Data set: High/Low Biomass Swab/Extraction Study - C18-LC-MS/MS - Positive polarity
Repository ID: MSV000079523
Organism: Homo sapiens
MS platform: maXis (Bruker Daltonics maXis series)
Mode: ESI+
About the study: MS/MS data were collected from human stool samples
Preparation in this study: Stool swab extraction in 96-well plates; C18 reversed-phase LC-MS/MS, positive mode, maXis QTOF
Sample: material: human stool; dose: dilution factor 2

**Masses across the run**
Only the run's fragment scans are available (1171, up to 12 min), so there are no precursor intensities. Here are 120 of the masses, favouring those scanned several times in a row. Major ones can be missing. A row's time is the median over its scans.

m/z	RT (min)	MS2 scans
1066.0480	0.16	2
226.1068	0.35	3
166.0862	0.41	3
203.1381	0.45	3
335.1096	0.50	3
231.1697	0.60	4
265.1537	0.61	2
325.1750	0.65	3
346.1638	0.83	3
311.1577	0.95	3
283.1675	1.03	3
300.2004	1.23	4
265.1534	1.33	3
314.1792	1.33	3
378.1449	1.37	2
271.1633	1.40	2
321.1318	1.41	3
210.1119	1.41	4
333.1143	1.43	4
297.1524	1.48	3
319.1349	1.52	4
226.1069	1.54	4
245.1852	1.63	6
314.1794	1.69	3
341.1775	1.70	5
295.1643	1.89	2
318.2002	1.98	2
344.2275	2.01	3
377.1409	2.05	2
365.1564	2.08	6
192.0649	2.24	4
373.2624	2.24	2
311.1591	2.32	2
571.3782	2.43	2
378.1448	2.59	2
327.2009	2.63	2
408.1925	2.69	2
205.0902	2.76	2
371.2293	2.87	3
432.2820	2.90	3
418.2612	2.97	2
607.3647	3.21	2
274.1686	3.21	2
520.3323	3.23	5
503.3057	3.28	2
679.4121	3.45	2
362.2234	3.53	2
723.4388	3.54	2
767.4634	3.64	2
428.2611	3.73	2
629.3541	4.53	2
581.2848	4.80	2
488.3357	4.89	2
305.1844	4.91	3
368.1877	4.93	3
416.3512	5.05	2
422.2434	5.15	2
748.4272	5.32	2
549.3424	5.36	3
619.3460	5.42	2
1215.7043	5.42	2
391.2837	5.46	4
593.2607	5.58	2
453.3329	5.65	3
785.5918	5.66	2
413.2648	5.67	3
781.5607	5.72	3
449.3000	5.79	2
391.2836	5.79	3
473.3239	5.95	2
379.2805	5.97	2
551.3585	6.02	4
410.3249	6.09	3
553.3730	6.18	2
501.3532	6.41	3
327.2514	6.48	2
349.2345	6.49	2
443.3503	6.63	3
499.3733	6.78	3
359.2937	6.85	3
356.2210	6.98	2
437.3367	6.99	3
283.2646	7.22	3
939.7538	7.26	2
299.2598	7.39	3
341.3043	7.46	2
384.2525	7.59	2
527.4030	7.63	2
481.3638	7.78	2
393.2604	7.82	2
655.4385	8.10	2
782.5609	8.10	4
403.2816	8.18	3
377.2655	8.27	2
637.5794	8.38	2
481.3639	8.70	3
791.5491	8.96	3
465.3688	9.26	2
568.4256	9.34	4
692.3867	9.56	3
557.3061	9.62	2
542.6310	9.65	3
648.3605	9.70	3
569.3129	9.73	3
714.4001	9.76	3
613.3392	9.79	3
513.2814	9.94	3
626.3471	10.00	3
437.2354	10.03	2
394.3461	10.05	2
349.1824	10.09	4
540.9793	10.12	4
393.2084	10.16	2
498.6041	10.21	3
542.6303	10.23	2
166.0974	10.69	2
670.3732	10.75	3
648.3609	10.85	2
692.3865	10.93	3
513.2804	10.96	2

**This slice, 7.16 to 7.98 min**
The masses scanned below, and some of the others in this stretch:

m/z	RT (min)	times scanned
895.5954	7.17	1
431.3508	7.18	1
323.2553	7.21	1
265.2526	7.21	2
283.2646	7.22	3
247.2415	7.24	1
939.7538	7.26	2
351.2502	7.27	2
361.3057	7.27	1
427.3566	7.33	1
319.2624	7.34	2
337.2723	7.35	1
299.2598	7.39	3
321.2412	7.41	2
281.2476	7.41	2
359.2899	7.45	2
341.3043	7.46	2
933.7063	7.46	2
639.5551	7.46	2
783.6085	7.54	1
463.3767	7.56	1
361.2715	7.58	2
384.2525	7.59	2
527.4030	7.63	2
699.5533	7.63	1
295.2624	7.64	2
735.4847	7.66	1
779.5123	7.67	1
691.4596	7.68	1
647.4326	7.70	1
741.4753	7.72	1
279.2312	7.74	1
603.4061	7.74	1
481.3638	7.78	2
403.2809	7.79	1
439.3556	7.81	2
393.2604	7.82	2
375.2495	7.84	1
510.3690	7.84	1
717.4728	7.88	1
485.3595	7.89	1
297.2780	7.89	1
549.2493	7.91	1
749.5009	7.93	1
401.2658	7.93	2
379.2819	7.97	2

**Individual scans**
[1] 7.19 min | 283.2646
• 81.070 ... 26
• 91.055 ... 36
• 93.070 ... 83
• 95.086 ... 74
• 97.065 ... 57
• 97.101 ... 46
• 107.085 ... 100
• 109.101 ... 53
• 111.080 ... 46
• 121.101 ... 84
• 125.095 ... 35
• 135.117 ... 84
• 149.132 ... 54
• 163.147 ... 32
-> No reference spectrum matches. Formula: undetermined. Small ions: 111.080 C7H11O+, 109.101 C8H13+, 97.101 C7H13+, 97.065 C6H9O+, 95.086 C7H11+, 81.070 C6H9+.

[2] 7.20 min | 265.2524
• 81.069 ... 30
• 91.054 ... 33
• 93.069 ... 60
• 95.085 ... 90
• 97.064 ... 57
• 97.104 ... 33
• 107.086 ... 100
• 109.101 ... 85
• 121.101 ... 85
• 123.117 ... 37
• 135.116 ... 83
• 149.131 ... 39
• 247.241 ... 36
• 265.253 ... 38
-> The ion is C18H33O+.
Fragment ions:
  81.069 = C6H9+
  91.054 = C7H7+
  93.069 = C7H9+
  95.085 = C7H11+
  97.064 = C6H9O+
  107.086 = C8H11+
  109.101 = C8H13+
  121.101 = C9H13+
  123.117 = C9H15+
  135.116 = C10H15+
  247.241 = C18H31+ (H2O lost)
  265.253 = C18H33O+ (precursor)

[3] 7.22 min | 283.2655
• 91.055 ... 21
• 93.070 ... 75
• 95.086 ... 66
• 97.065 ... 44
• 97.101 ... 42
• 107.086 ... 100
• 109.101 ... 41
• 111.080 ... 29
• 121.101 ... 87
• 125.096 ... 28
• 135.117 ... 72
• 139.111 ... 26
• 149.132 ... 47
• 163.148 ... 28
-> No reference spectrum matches. Formula: undetermined.

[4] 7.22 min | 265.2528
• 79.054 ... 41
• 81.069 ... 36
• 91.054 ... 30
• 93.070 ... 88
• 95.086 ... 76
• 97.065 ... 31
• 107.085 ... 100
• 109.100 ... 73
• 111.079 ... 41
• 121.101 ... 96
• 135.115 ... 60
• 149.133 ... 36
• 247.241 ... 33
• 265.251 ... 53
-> The ion is C18H33O+.
Fragment ions:
  79.054 = C6H7+
  81.069 = C6H9+
  91.054 = C7H7+
  93.070 = C7H9+
  95.086 = C7H11+
  97.065 = C6H9O+
  107.085 = C8H11+
  109.100 = C8H13+
  111.079 = C7H11O+
  121.101 = C9H13+
  247.241 = C18H31+ (H2O lost)
  265.251 = C18H33O+ (precursor)

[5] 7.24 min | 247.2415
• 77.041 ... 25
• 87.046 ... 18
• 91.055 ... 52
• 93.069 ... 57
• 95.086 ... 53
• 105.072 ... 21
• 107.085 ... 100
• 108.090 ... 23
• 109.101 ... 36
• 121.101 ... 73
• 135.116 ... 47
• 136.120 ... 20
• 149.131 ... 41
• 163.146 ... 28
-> The ion is C18H31+. Another ion of the same compound would help confirm this.
Fragment ions:
  93.069 = C7H9+
  95.086 = C7H11+
  107.085 = C8H11+
  109.101 = C8H13+
  121.101 = C9H13+
  135.116 = C10H15+

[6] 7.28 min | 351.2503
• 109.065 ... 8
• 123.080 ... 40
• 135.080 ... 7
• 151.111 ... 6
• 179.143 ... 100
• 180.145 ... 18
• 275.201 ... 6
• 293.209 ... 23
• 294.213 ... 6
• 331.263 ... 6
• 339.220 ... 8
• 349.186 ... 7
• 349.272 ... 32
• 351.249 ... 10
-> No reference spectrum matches. Formula: undetermined. Small ions: 151.111 C10H15O+, 123.080 C8H11O+, 109.065 C7H9O+.

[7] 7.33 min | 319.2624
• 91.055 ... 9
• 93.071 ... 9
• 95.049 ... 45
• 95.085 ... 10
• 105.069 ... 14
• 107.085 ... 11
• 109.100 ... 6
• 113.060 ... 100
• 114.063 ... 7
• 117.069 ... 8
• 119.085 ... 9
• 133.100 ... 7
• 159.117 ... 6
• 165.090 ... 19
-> The ion is C21H35O2+.
Fragment ions:
  91.055 = C7H7+
  95.049 = C6H7O+
  95.085 = C7H11+
  105.069 = C8H9+
  107.085 = C8H11+
  109.100 = C8H13+
  113.060 = C6H9O2+
  117.069 = C9H9+
  119.085 = C9H11+
  133.100 = C10H13+
  159.117 = C12H15+
  165.090 = C10H13O2+

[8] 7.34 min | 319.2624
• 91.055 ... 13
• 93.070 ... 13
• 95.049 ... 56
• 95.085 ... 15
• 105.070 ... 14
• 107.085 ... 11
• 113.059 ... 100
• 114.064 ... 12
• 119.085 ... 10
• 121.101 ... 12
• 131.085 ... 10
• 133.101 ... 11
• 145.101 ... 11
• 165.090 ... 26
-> The ion is C21H35O2+.
Fragment ions:
  91.055 = C7H7+
  93.070 = C7H9+
  95.049 = C6H7O+
  95.085 = C7H11+
  105.070 = C8H9+
  107.085 = C8H11+
  113.059 = C6H9O2+
  119.085 = C9H11+
  121.101 = C9H13+
  131.085 = C10H11+
  133.101 = C10H13+
  145.101 = C11H13+
  165.090 = C10H13O2+

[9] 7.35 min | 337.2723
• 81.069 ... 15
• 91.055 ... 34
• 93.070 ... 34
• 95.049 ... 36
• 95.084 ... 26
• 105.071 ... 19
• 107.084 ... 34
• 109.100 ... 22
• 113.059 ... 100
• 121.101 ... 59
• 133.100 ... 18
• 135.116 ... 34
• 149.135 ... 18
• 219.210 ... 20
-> Best ion formula, uncertain: C21H37O3+.
Fragment ions:
  81.069 = C6H9+
  91.055 = C7H7+
  93.070 = C7H9+
  95.049 = C6H7O+
  107.084 = C8H11+
  109.100 = C8H13+
  113.059 = C6H9O2+
  121.101 = C9H13+
  133.100 = C10H13+
  135.116 = C10H15+
  219.210 = C16H27+

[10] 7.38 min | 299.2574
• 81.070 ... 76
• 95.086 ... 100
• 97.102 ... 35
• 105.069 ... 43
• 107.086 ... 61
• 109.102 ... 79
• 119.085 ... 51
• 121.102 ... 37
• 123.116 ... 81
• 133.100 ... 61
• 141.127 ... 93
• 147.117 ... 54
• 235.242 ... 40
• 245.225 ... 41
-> The ion is C18H35O3+.
Fragment ions:
  81.070 = C6H9+
  95.086 = C7H11+
  97.102 = C7H13+
  105.069 = C8H9+
  107.086 = C8H11+
  109.102 = C8H13+
  119.085 = C9H11+
  121.102 = C9H13+
  123.116 = C9H15+
  133.100 = C10H13+
  141.127 = C9H17O+
  147.117 = C11H15+
  235.242 = C17H31+ (CH2O2 + H2O lost)
  245.225 = C18H29+ (3 H2O lost)

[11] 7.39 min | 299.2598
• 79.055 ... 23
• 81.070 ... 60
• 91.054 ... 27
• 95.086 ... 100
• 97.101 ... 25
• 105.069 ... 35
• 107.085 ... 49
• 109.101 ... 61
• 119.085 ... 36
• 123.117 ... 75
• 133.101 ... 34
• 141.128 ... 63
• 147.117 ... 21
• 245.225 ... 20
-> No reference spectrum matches. Formula: undetermined. Small ions: 109.101 C8H13+, 97.101 C7H13+, 95.086 C7H11+, 91.054 C7H7+, 81.070 C6H9+, 79.055 C6H7+.

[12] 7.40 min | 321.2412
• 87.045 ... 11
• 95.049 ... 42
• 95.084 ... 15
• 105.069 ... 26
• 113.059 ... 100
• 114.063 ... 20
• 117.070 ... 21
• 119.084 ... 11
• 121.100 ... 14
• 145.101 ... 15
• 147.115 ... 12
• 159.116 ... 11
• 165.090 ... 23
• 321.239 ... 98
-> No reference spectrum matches. Formula candidates: C20H33O3+ 0.77. Assuming C20H33O3+: peaks explained: 165.090 C10H13O2+, 159.116 C12H15+, 147.115 C11H15+, 145.101 C11H13+, 121.100 C9H13+, 119.084 C9H11+, 117.070 C9H9+, 113.059 C6H9O2+, 105.069 C8H9+, 95.049 C6H7O+.

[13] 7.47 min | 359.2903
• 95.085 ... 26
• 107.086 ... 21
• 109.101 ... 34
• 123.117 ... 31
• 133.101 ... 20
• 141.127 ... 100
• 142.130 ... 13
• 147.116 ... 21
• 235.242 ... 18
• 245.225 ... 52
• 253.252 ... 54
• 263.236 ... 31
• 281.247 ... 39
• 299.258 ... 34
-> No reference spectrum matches. Formula candidates: C19H39N2O4+ 0.23. Small ions: 147.116 C11H15+, 141.127 C9H17O+, 133.101 C10H13+, 123.117 C9H15+, 109.101 C8H13+, 95.085 C7H11+.

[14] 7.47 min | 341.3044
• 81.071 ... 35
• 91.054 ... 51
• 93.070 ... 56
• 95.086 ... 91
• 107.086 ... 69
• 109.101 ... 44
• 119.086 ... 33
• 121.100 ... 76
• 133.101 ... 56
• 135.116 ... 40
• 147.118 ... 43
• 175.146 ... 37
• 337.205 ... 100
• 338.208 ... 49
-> Likely formula C21H40O3 ([M+H]+, ion C21H41O3+).
Fragment ions:
  81.071 = C6H9+
  91.054 = C7H7+
  93.070 = C7H9+
  95.086 = C7H11+
  107.086 = C8H11+
  109.101 = C8H13+
  121.100 = C9H13+
  133.101 = C10H13+
  135.116 = C10H15+

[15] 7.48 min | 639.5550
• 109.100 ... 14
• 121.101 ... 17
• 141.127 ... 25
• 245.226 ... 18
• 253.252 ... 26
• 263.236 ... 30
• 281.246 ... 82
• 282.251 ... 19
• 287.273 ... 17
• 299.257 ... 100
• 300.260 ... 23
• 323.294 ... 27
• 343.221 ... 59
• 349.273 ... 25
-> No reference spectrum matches. Formula: undetermined. Small ions: 141.127 C9H17O+, 121.101 C9H13+, 109.100 C8H13+.

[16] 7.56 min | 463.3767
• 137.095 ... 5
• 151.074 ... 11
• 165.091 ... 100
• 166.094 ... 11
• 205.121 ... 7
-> The ion is C29H51O4+. Likely class: Prenol lipids.
Fragment ions:
  137.095 = C9H13O+
  165.091 = C10H13O2+
  205.121 = C13H17O2+

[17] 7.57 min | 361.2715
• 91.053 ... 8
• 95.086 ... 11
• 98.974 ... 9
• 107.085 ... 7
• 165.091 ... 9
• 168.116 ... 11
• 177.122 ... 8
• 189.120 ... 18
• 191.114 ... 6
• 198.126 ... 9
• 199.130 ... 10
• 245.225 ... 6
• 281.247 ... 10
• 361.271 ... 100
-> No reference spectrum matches. Formula: undetermined. Small ions: 107.085 C8H11+, 95.086 C7H11+, 91.053 C7H7+.

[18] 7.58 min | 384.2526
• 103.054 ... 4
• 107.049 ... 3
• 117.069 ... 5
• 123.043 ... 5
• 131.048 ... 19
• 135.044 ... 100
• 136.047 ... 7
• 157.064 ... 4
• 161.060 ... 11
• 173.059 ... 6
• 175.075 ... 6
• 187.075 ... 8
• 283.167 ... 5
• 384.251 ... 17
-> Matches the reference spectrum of guineensine. Formula C24H33NO3, ion [M+H]+, structure C(CCC=Cc1ccc2c(c1)OCO2)CCCC=CC=CC(=O)NCC(C)C. Branching and double-bond position are not determined by this spectrum.
Fragment ions:
  103.054 = C8H7+
  107.049 = C7H7O+
  117.069 = C9H9+
  123.043 = C7H7O2+
  131.048 = C9H7O+
  135.044 = C8H7O2+
  157.064 = C11H9O+
  161.060 = C10H9O2+
  173.059 = C11H9O2+
  175.075 = C11H11O2+
  187.075 = C12H11O2+
  384.251 = C24H34NO3+ (precursor)

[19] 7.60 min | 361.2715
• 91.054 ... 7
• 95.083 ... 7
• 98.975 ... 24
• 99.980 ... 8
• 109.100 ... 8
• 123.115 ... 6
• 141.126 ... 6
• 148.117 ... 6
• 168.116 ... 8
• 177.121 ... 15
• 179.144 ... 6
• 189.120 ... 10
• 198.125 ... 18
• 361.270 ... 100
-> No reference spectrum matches. Formula: undetermined. Small ions: 91.054 C7H7+.

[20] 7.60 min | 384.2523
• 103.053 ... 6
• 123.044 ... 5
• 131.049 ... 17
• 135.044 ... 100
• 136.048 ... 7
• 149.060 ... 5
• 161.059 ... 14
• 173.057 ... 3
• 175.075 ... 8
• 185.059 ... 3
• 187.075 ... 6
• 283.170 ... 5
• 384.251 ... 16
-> Putatively guineensine (C24H33NO3, [M+H]+): CC(C)CNC(=O)C=CC=CCCCCCCC=Cc1ccc2c(c1)OCO2 Branching and double-bond position are not determined by this spectrum.
Fragment ions:
  103.053 = C8H7+
  123.044 = C7H7O2+
  131.049 = C9H7O+
  135.044 = C8H7O2+
  149.060 = C9H9O2+
  161.059 = C10H9O2+
  175.075 = C11H11O2+
  185.059 = C12H9O2+
  187.075 = C12H11O2+
  384.251 = C24H34NO3+ (precursor)

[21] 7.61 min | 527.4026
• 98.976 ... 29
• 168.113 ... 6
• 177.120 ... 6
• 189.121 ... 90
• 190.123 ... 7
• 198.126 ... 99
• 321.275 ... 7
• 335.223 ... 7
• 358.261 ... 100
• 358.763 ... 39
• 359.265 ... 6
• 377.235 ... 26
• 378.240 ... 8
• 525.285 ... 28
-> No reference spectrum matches. Formula: undetermined.

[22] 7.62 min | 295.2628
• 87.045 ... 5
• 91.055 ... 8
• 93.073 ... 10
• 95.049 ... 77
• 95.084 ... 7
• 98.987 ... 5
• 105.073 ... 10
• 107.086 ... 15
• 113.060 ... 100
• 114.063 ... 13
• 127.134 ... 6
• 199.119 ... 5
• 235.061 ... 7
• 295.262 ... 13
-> Best ion formula, uncertain: C19H35O2+.
Fragment ions:
  87.045 = C4H7O2+
  95.049 = C6H7O+
  107.086 = C8H11+
  113.060 = C6H9O2+
  295.262 = C19H35O2+ (precursor)
Structure candidates for C19H34O2 [M+H]+, most likely first:
  tridecyl (2E,4E)-hexa-2,4-dienoate, CC=CC=CC(=O)OCCCCCCCCCCCCC 0.08
  tridecyl (E)-3-cyclopropylprop-2-enoate, CCCCCCCCCCCCCOC(=O)C=CC1CC1 0.07
  9-(3-methyl-5-pentylfuran-2-yl)nonan-1-ol, CCCCCc1cc(C)c(CCCCCCCCCO)o1 0.04
  other 0.81

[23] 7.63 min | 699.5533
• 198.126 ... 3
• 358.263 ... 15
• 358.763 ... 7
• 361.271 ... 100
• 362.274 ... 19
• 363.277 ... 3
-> Best ion formula, uncertain: C42H76NaO6+.

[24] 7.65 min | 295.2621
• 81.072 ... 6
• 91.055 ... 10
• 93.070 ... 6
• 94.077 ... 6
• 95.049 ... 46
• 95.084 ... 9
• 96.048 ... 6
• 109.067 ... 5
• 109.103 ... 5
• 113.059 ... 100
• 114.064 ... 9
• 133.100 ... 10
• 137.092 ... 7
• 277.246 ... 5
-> Likely formula C19H34O2 ([M+H]+, ion C19H35O2+).
Fragment ions:
  91.055 = C7H7+
  93.070 = C7H9+
  95.049 = C6H7O+
  95.084 = C7H11+
  113.059 = C6H9O2+
  133.100 = C10H13+
Structure candidates for C19H34O2 [M+H]+, most likely first:
  2-methylpropyl (2E,4E)-3,7,11-trimethyldodeca-2,4-dienoate, CC(C=CCC(C)CCCC(C)C)=CC(=O)OCC(C)C 0.14
  butan-2-yl (2E,4E)-3,7,11-trimethyldodeca-2,4-dienoate, CCC(C)OC(=O)C=C(C)C=CCC(C)CCCC(C)C 0.14
  propan-2-yl 3,8,11-trimethyltrideca-2,4-dienoate, CCC(C)CCC(C)CCC=CC(C)=CC(=O)OC(C)C 0.08
  propan-2-yl 3,7,12-trimethyltrideca-2,4-dienoate, CC(C=CCC(C)CCCCC(C)C)=CC(=O)OC(C)C 0.07
  tridecyl (2E,4E)-hexa-2,4-dienoate, CC=CC=CC(=O)OCCCCCCCCCCCCC 0.06
  other 0.51

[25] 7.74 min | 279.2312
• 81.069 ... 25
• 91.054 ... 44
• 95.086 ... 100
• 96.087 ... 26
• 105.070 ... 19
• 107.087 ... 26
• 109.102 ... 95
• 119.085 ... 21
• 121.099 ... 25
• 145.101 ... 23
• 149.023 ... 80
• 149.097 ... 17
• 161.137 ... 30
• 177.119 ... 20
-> The ion is C18H31O2+. Much of the strong signal is not assigned to this ion.

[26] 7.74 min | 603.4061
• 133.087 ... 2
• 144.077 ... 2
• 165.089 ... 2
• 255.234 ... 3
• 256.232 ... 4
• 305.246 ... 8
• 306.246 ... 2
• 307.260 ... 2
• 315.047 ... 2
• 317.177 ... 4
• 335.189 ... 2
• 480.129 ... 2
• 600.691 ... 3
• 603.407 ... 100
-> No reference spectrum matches. Formula: undetermined.

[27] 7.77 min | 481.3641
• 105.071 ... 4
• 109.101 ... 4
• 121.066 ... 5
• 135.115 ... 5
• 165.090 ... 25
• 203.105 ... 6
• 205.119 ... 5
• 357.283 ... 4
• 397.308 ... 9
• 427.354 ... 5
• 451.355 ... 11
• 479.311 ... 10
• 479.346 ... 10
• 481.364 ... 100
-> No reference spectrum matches. Formula: undetermined. Small ions: 109.101 C8H13+.

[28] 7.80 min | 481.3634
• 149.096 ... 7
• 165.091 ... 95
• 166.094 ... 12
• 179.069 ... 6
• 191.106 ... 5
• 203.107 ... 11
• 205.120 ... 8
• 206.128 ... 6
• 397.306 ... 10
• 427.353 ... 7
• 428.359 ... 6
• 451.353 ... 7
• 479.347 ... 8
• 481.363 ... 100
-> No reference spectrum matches. Formula candidates: C27H49N2O5+ 0.18; C30H50NaO3+ 0.12. Small ions: 165.091 C10H13O2+, 149.096 C10H13O+.

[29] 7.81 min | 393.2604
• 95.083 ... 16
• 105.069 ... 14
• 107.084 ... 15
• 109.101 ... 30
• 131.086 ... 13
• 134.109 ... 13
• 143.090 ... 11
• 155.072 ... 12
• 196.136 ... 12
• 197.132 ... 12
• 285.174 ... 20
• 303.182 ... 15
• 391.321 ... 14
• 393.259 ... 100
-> Best ion formula, uncertain: C21H38NaO5+. This spectrum alone may not be enough to confirm it.

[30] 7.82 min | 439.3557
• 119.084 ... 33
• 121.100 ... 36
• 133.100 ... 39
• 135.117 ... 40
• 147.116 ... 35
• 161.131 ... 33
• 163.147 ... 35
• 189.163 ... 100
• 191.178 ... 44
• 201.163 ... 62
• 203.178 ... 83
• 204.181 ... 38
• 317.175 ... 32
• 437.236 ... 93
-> The ion is C30H47O2+.
Fragment ions:
  119.084 = C9H11+
  121.100 = C9H13+
  135.117 = C10H15+
  147.116 = C11H15+
  161.131 = C12H17+
  163.147 = C12H19+
  189.163 = C14H21+
  201.163 = C15H21+
  203.178 = C15H23+

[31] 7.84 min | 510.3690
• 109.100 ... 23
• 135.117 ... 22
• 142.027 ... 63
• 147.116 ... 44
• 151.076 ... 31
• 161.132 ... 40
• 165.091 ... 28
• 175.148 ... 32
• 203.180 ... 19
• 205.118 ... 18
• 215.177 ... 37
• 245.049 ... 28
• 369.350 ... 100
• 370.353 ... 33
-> C29H52NO4P, [M+H]+: CC(C)CCCC(C)C1CCC2C3CC=C4CC(OP(=O)(O)OCCN)CCC4(C)C3CCC12C or an isomer (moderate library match).
Fragment ions:
  135.117 = C10H15+
  142.027 = C2H9NO4P+
  147.116 = C11H15+
  161.132 = C12H17+
  175.148 = C13H19+
  369.350 = C27H45+

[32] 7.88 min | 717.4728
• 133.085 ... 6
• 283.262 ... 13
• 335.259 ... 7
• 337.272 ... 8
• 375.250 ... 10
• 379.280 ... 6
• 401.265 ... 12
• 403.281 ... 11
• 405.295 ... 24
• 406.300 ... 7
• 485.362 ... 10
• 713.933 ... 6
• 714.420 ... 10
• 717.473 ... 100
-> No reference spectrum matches. Formula: undetermined. Small ions: 133.085 C6H13O3+.

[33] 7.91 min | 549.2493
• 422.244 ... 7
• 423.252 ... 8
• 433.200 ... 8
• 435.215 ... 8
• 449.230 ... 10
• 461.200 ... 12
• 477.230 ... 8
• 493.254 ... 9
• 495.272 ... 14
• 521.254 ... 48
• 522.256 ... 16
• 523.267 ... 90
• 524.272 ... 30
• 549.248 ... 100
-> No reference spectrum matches. Formula: undetermined. Precursor loses CO to 521.254.

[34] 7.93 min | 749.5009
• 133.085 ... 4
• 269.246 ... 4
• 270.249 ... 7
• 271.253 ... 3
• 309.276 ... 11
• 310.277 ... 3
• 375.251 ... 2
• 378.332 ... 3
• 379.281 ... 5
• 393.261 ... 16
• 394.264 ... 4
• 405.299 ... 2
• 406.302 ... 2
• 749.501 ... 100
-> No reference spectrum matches. Formula: undetermined. Small ions: 133.085 C6H13O3+.

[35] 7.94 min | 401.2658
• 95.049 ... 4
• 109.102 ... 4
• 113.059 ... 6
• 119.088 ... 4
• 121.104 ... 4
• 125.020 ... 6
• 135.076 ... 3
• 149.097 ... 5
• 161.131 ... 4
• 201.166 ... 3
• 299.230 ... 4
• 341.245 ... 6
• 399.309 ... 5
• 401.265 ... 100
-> Best ion formula, uncertain: C25H37O4+. This spectrum alone may not be enough to confirm it.

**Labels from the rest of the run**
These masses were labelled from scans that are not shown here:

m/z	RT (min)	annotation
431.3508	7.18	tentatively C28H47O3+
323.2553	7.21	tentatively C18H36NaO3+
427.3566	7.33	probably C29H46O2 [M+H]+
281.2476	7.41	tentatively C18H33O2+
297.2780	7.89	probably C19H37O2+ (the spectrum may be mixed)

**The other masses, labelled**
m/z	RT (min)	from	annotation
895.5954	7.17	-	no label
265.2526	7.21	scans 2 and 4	C18H33O+
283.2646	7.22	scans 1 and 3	no label
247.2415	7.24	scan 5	probably C18H31+
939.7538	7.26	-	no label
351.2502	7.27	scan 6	no label
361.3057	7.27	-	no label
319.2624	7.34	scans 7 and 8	C21H35O2+
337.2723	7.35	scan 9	tentatively C21H37O3+
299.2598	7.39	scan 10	C18H35O3+
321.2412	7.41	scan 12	no label
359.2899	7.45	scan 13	no label
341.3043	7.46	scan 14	probably C21H40O3 [M+H]+
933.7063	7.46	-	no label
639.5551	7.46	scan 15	no label
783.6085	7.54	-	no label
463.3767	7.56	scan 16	C29H51O4+
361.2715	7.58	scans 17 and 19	no label
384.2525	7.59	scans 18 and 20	putatively guineensine or an isomer, C24H33NO3 [M+H]+
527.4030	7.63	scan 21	no label
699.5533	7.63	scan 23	tentatively C42H76NaO6+
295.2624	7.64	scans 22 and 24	probably C19H34O2 [M+H]+
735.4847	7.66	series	probably a PEG-type polymer or detergent, in a series 44.026 Da apart in neutral mass
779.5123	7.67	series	probably a PEG-type polymer or detergent, in a series 44.026 Da apart in neutral mass
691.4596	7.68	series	probably a PEG-type polymer or detergent, in a series 44.026 Da apart in neutral mass
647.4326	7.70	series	probably a PEG-type polymer or detergent, in a series 44.026 Da apart in neutral mass
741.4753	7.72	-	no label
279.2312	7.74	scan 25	probably C18H31O2+ (the spectrum may be mixed)
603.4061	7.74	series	probably a PEG-type polymer or detergent, in a series 44.026 Da apart in neutral mass
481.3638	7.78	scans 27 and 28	no label
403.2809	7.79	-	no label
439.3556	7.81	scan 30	C30H47O2+
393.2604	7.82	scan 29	tentatively C21H38NaO5+
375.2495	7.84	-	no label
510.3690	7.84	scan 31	tentatively CC(C)CCCC(C)C1CCC2C3CC=C4CC(OP(=O)(O)OCCN)CCC4(C)C3CCC12C or an isomer, C29H52NO4P [M+H]+
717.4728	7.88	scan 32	no label
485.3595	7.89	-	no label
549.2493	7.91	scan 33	no label
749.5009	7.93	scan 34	no label
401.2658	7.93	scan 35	tentatively C25H37O4+
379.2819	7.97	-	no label